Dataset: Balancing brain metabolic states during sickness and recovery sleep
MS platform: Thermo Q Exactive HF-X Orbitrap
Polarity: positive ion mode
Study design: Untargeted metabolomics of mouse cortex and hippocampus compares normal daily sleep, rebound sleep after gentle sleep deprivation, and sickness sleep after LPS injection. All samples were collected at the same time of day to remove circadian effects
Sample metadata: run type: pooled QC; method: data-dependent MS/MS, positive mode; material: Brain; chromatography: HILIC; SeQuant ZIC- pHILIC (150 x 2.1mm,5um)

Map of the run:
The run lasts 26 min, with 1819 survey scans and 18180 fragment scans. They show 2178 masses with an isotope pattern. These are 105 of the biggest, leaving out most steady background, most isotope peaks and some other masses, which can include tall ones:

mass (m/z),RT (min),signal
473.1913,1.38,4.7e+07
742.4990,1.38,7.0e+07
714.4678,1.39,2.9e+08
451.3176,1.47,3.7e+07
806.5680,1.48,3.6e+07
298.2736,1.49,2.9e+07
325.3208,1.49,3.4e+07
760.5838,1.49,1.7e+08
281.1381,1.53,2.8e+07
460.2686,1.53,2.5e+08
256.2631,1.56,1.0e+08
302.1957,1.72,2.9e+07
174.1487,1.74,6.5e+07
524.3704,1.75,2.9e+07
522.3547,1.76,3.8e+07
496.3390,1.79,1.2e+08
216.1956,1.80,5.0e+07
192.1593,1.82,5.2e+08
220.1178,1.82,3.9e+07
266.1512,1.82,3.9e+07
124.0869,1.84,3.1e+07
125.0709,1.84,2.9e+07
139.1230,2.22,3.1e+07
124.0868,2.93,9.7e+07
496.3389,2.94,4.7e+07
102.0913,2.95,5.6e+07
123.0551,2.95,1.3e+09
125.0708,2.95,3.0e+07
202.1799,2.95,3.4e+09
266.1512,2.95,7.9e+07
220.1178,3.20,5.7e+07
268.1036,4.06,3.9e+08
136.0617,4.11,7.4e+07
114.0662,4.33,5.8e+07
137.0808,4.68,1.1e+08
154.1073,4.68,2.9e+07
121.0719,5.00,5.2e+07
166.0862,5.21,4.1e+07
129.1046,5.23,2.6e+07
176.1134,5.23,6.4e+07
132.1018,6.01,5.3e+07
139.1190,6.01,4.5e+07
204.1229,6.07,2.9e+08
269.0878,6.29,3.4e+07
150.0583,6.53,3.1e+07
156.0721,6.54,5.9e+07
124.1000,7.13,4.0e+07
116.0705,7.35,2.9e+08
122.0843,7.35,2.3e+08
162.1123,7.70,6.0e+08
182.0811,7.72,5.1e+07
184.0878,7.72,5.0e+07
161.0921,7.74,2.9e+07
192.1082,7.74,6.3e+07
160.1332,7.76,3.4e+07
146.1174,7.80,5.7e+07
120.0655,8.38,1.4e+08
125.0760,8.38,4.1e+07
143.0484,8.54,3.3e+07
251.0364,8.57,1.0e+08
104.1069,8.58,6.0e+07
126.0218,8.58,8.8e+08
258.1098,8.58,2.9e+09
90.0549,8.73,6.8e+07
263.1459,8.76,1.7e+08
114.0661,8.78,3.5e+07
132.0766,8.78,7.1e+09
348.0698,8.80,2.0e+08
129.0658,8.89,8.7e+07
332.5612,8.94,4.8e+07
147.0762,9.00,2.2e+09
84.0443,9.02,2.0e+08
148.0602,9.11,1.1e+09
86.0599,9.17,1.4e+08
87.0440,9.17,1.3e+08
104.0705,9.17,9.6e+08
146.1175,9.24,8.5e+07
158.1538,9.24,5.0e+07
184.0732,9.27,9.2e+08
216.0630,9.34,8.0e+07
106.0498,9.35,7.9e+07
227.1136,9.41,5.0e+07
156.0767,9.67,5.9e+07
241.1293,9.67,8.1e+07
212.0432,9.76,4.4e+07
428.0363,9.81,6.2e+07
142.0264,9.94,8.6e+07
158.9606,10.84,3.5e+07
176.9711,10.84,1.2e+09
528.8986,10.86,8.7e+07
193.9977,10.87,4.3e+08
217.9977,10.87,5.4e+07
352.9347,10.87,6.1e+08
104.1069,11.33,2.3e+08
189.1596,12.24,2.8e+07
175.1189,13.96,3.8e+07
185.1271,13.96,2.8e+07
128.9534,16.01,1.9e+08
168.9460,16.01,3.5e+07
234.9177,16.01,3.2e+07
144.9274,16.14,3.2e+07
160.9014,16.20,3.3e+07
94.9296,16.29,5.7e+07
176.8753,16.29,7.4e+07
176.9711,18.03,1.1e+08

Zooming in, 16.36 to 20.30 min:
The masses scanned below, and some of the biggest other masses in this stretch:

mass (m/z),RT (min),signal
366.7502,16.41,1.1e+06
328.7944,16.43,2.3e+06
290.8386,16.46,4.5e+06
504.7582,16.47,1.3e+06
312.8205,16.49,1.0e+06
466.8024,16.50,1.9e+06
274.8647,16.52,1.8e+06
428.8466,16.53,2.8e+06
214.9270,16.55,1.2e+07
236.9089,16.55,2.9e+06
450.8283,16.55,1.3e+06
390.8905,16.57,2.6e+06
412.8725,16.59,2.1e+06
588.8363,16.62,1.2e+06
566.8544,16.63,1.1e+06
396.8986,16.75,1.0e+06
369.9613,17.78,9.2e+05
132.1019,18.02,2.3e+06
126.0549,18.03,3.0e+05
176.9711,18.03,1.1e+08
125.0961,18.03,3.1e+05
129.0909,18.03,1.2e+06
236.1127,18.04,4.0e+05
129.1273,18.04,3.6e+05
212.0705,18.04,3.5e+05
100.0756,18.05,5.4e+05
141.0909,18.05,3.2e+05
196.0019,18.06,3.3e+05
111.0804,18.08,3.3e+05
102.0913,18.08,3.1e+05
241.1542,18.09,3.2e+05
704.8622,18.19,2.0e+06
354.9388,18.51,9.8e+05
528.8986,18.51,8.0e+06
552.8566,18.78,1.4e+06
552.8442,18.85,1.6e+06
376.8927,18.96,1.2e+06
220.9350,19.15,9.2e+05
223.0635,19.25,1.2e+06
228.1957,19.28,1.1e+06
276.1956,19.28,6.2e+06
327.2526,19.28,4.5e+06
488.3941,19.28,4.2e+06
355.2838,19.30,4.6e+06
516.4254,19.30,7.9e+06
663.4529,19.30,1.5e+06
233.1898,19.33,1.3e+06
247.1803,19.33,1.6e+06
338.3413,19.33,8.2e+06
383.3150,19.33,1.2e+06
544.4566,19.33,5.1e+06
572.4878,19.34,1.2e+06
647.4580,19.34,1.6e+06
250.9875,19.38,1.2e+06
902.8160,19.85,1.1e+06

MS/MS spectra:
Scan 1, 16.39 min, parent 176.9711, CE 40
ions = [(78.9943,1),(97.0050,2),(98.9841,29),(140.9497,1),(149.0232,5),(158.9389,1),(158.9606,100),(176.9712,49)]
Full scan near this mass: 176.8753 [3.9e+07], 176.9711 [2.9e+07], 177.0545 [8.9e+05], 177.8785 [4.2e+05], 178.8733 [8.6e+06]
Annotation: [M+H]+ of CH6O6P2; a weak lead is Medronic acid, O=P(O)(O)CP(=O)(O)O or something close to it. Likely class: Organic phosphonic acids and derivatives. The spectrum may be mixed.
Possible structures for CH6O6P2 [M+H]+ (probability):
Medronic acid, O=P(O)(O)CP(=O)(O)O 0.48
other 0.52
Peaks:
m/z 158.9606 CH5O5P2+ (loss of H2O)
m/z 176.9712 precursor

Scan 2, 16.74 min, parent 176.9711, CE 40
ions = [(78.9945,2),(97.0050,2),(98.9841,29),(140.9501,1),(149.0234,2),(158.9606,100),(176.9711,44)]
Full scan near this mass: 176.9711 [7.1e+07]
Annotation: [M+H]+ of CH6O6P2; a weak lead is Medronic acid, O=P(O)(O)CP(=O)(O)O or something close to it. Likely class: Organic phosphonic acids and derivatives.
Possible structures for CH6O6P2 [M+H]+ (probability):
Medronic acid, O=P(O)(O)CP(=O)(O)O 0.47
other 0.53
Peaks:
m/z 158.9606 CH5O5P2+ (loss of H2O)
m/z 176.9711 precursor

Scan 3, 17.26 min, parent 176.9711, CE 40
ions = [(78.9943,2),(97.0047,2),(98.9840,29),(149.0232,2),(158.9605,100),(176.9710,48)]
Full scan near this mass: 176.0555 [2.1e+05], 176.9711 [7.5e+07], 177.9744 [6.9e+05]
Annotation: [M+H]+ of CH6O6P2; a weak lead is Medronic acid, O=P(O)(O)CP(=O)(O)O or something close to it. Likely class: Organic phosphonic acids and derivatives.
Possible structures for CH6O6P2 [M+H]+ (probability):
Medronic acid, O=P(O)(O)CP(=O)(O)O 0.47
other 0.53
Peaks:
m/z 158.9605 CH5O5P2+ (loss of H2O)
m/z 176.9710 precursor

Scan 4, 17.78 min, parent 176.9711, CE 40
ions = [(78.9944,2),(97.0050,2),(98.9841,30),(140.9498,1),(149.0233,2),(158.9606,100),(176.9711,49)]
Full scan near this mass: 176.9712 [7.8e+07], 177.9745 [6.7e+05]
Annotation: [M+H]+ of CH6O6P2; a weak lead is Medronic acid, O=P(O)(O)CP(=O)(O)O or something close to it. Likely class: Organic phosphonic acids and derivatives.
Possible structures for CH6O6P2 [M+H]+ (probability):
Medronic acid, O=P(O)(O)CP(=O)(O)O 0.47
other 0.53
Peaks:
m/z 158.9606 CH5O5P2+ (loss of H2O)
m/z 176.9711 precursor

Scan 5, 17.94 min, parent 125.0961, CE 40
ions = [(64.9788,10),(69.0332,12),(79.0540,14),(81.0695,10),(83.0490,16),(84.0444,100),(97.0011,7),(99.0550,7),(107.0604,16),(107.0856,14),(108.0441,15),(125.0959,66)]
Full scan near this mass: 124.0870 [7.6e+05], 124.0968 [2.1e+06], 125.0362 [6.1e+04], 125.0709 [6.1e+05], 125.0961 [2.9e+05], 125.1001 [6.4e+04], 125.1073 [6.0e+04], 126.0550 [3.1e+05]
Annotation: Ion formula C8H13O+; adduct and structure open. The spectrum may be mixed.

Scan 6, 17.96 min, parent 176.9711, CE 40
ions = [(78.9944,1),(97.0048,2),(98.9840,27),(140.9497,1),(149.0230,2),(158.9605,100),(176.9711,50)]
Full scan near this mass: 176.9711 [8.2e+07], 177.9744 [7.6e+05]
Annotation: [M+H]+ of CH6O6P2; a weak lead is Medronic acid, O=P(O)(O)CP(=O)(O)O or something close to it. Likely class: Organic phosphonic acids and derivatives.
Possible structures for CH6O6P2 [M+H]+ (probability):
Medronic acid, O=P(O)(O)CP(=O)(O)O 0.47
other 0.53
Peaks:
m/z 158.9605 CH5O5P2+ (loss of H2O)
m/z 176.9711 precursor

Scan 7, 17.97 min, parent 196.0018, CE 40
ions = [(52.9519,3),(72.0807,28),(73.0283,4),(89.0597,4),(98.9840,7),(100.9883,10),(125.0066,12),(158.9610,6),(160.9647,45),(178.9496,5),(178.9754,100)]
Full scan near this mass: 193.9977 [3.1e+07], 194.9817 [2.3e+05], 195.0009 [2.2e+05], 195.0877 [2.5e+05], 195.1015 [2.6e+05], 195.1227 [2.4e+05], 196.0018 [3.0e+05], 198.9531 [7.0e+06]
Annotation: Reads as inorganic or metal-containing ion.

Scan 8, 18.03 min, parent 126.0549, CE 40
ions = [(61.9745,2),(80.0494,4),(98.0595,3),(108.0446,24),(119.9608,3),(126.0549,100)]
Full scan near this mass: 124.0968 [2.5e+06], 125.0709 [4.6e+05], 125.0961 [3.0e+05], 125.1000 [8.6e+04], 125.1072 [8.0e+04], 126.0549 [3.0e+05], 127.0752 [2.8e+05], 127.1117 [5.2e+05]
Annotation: C6H8NO2+; most likely C6H7NO2 as [M+H]+. No structure assigned.
Peaks:
m/z 80.0494 C5H6N+ (loss of CH2O2)
m/z 98.0595 C5H8NO+ (loss of CO)
m/z 108.0446 C6H6NO+ (loss of H2O)
m/z 126.0549 precursor

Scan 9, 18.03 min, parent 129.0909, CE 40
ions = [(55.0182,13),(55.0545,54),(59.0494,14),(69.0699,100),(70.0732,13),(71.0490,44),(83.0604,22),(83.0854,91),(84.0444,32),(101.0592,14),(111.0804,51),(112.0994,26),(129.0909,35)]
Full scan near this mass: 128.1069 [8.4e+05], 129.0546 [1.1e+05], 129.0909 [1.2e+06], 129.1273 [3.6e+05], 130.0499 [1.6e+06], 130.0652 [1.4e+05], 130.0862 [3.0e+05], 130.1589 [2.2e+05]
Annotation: C7H13O2+; most likely C7H12O2 as [M+H]+. No structure assigned. Likely class: Lactones.
Peaks:
m/z 55.0182 C3H3O+ (loss of C4H10O)
m/z 55.0545 C4H7+ (loss of C3H6O2)
m/z 59.0494 C3H7O+ (loss of C4H6O)
m/z 69.0699 C5H9+ (loss of C2H4O2)
m/z 71.0490 C4H7O+ (loss of C3H6O)
m/z 83.0854 C6H11+ (loss of CH2O2)
m/z 101.0592 C5H9O2+ (loss of C2H4)
m/z 111.0804 C7H11O+ (loss of H2O)
m/z 129.0909 precursor

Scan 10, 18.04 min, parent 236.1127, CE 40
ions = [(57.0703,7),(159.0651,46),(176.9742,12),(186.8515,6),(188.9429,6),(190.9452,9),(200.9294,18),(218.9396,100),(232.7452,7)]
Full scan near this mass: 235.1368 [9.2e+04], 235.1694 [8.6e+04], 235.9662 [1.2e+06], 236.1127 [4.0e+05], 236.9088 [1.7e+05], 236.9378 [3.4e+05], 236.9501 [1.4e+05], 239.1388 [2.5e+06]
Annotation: Ion formula C9H18NO6+; adduct and structure open. Much of the strong signal is not assigned to this ion. The spectrum may be mixed.

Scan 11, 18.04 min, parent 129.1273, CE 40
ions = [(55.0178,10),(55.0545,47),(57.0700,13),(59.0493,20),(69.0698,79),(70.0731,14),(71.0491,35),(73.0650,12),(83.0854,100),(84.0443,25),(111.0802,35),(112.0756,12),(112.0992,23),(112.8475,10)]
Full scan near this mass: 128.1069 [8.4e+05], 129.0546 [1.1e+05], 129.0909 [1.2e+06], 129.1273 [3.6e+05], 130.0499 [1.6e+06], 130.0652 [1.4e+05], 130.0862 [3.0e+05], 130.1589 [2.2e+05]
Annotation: C8H17O+; most likely C8H16O as [M+H]+. No structure assigned.
Peaks:
m/z 55.0545 C4H7+ (loss of C4H10O)
m/z 57.0700 C4H9+ (loss of C4H8O)
m/z 59.0493 C3H7O+ (loss of C5H10)
m/z 69.0698 C5H9+ (loss of C3H8O)
m/z 71.0491 C4H7O+ (loss of C4H10)
m/z 73.0650 C4H9O+ (loss of C4H8)
m/z 83.0854 C6H11+ (loss of C2H6O)

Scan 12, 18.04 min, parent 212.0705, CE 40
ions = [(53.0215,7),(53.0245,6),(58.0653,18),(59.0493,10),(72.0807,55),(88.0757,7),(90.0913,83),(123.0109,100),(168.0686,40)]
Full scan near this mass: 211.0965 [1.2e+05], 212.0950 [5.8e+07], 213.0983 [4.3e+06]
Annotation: Fragments with one fitting formula: 90.0913 C4H12NO+, 88.0757 C4H10NO+, 72.0807 C4H10N+, 59.0493 C3H7O+, 58.0653 C3H8N+. The spectrum may be mixed.

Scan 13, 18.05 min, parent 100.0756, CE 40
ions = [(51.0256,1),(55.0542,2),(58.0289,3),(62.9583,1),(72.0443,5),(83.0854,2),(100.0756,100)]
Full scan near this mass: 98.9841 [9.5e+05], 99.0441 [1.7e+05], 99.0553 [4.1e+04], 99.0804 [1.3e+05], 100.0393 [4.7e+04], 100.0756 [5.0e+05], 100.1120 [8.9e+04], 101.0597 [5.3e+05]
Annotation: Ion formula C5H10NO+; adduct and structure open.
Peaks:
m/z 55.0542 C4H7+ (loss of CH3NO)
m/z 58.0289 C2H4NO+ (loss of C3H6)
m/z 72.0443 C3H6NO+ (loss of C2H4)
m/z 100.0756 precursor

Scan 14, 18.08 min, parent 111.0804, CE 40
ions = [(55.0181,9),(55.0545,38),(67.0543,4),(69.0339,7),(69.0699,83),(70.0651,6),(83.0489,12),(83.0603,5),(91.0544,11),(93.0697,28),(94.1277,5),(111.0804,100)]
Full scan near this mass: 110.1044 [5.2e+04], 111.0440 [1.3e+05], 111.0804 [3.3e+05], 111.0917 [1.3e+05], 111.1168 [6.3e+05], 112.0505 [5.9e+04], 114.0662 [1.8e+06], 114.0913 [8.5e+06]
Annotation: Ion formula C7H11O+; adduct and structure open.
Peaks:
m/z 55.0181 C3H3O+ (loss of C4H8)
m/z 55.0545 C4H7+ (loss of C3H4O)
m/z 67.0543 C5H7+ (loss of C2H4O)
m/z 69.0339 C4H5O+ (loss of C3H6)
m/z 69.0699 C5H9+ (loss of C2H2O)
m/z 83.0489 C5H7O+ (loss of C2H4)
m/z 93.0697 C7H9+ (loss of H2O)
m/z 111.0804 precursor

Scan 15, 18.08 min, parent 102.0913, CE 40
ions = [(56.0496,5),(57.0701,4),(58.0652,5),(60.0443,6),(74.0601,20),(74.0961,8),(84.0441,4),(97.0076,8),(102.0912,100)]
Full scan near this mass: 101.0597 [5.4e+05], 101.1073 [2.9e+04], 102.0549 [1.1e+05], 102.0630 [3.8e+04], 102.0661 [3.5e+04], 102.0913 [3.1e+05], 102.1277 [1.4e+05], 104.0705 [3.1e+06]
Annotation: Ion formula C5H12NO+; adduct and structure open. Likely class: Carboxylic acids and derivatives.
Peaks:
m/z 56.0496 C3H6N+ (loss of C2H6O)
m/z 57.0701 C4H9+ (loss of CH3NO)
m/z 58.0652 C3H8N+ (loss of C2H4O)
m/z 60.0443 C2H6NO+ (loss of C3H6)
m/z 74.0601 C3H8NO+ (loss of C2H4)
m/z 74.0961 C4H12N+ (loss of CO)
m/z 102.0912 precursor

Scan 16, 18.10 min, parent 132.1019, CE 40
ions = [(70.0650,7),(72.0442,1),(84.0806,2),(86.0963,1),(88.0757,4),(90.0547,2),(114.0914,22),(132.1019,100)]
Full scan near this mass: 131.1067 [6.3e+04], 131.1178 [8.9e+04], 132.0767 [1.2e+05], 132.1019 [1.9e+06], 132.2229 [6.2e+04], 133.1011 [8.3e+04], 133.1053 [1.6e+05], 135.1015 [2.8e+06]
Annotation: C6H13NO2, [M+H]+: 4-(2-Hydroxyethyl)morpholine or an isomer (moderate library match). OCCN1CCOCC1.
Peaks:
m/z 70.0650 C4H8N+ (loss of C2H6O2)
m/z 84.0806 C5H10N+ (loss of CH4O2)
m/z 86.0963 C5H12N+ (loss of CH2O2)
m/z 88.0757 C4H10NO+ (loss of C2H4O)
m/z 114.0914 C6H12NO+ (loss of H2O)
m/z 132.1019 precursor

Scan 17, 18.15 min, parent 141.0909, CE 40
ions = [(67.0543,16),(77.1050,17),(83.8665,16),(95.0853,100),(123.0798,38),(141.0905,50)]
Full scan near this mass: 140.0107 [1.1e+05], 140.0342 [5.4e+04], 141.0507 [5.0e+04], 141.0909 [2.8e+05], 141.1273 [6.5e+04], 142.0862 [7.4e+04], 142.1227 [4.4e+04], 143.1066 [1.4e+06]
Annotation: Ion formula C8H13O2+; adduct and structure open.
Peaks:
m/z 67.0543 C5H7+ (loss of C3H6O2)
m/z 95.0853 C7H11+ (loss of CH2O2)
m/z 123.0798 C8H11O+ (loss of H2O)
m/z 141.0905 precursor

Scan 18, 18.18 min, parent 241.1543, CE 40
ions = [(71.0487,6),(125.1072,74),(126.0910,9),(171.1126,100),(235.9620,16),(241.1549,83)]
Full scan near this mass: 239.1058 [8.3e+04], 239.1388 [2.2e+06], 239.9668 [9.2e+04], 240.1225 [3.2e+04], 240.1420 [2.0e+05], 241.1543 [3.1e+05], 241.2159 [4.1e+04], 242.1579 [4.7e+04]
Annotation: Ion formula C12H21N2O3+; adduct and structure open. Likely class: Carboxylic acids and derivatives.
Peaks:
m/z 71.0487 C4H7O+
m/z 125.1072 C7H13N2+
m/z 126.0910 C7H12NO+
m/z 171.1126 C8H15N2O2+ (loss of C4H6O)
m/z 241.1549 precursor

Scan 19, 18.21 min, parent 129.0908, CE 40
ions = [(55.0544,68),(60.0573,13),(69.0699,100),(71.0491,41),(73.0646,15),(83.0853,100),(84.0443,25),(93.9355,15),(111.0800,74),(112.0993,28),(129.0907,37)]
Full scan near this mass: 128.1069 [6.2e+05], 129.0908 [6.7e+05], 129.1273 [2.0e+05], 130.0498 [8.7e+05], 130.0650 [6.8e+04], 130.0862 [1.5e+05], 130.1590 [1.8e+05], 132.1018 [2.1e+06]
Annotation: C7H13O2+; most likely C7H12O2 as [M+H]+. No structure assigned. Likely class: Lactones.
Peaks:
m/z 55.0544 C4H7+ (loss of C3H6O2)
m/z 69.0699 C5H9+ (loss of C2H4O2)
m/z 71.0491 C4H7O+ (loss of C3H6O)
m/z 73.0646 C4H9O+ (loss of C3H4O)
m/z 83.0853 C6H11+ (loss of CH2O2)
m/z 111.0800 C7H11O+ (loss of H2O)
m/z 129.0907 precursor

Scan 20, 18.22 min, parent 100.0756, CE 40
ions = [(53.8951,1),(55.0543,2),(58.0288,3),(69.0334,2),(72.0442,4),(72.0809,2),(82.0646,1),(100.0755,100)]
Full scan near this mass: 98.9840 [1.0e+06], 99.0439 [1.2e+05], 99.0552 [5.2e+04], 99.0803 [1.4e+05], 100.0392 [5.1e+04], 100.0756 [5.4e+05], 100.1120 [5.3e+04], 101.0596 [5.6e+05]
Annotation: Ion formula C5H10NO+; adduct and structure open.
Peaks:
m/z 55.0543 C4H7+ (loss of CH3NO)
m/z 58.0288 C2H4NO+ (loss of C3H6)
m/z 69.0334 C4H5O+ (loss of CH5N)
m/z 72.0442 C3H6NO+ (loss of C2H4)
m/z 72.0809 C4H10N+ (loss of CO)
m/z 82.0646 C5H8N+ (loss of H2O)
m/z 100.0755 precursor

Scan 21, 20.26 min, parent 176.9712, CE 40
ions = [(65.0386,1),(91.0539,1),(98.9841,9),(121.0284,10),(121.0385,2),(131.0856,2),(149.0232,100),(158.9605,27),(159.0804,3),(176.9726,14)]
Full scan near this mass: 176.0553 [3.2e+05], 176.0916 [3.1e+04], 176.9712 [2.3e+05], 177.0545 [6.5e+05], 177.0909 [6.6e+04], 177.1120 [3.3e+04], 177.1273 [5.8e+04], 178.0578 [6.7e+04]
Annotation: Tentative composition CH7O6P2+. The call may need more than this one scan. Much of the strong signal is not assigned to this ion. The spectrum may be mixed.

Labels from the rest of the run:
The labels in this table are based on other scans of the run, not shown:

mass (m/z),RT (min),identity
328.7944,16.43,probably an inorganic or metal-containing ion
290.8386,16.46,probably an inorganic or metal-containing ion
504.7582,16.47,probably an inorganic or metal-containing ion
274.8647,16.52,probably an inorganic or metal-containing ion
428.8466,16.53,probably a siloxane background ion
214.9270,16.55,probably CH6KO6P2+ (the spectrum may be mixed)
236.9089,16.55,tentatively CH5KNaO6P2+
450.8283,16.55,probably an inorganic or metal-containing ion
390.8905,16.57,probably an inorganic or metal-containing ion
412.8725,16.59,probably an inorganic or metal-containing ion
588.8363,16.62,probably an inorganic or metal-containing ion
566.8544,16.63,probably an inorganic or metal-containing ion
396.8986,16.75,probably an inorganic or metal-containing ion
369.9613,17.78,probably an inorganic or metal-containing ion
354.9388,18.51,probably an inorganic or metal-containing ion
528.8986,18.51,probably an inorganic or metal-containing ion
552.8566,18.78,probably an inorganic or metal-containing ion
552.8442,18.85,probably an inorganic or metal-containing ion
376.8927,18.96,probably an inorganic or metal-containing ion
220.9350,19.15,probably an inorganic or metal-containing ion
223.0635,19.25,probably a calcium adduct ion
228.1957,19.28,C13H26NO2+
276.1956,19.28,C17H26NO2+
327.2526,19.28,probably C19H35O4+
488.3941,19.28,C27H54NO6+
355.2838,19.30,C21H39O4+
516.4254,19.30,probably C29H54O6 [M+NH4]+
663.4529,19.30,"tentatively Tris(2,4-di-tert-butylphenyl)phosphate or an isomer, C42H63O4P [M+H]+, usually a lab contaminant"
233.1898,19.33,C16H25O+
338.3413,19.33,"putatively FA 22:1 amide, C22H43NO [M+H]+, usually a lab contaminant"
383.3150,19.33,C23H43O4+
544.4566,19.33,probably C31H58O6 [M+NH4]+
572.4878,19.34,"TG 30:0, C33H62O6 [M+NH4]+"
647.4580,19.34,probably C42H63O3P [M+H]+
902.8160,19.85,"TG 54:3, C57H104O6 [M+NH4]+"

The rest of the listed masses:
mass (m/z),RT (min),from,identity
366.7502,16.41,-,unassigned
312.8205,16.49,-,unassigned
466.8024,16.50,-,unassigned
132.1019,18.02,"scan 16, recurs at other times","tentatively 4-(2-Hydroxyethyl)morpholine or an isomer, C6H13NO2 [M+H]+, usually a lab contaminant (perhaps background, or a peak's tail)"
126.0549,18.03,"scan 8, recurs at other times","probably C6H7NO2 [M+H]+ (perhaps background, or a peak's tail)"
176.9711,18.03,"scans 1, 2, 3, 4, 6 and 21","tentatively Medronic acid or an isomer, CH6O6P2 [M+H]+ (the spectrum may be mixed)"
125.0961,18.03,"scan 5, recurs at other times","probably C8H13O+ (the spectrum may be mixed) (perhaps background, or a peak's tail)"
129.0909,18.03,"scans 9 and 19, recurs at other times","probably C7H12O2 [M+H]+ (perhaps background, or a peak's tail)"
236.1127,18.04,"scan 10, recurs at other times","probably C9H18NO6+ (the spectrum may be mixed) (perhaps background, or a peak's tail)"
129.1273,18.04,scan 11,probably C8H16O [M+H]+
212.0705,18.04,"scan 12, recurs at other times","unassigned (perhaps background, or a peak's tail)"
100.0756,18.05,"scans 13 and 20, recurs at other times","C5H10NO+ (perhaps background, or a peak's tail)"
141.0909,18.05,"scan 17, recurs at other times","C8H13O2+ (perhaps background, or a peak's tail)"
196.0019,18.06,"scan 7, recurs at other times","probably an inorganic or metal-containing ion (perhaps background, or a peak's tail)"
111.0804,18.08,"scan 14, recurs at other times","C7H11O+ (perhaps background, or a peak's tail)"
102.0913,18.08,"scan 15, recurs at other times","C5H12NO+ (perhaps background, or a peak's tail)"
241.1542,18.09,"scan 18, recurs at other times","C12H21N2O3+ (perhaps background, or a peak's tail)"
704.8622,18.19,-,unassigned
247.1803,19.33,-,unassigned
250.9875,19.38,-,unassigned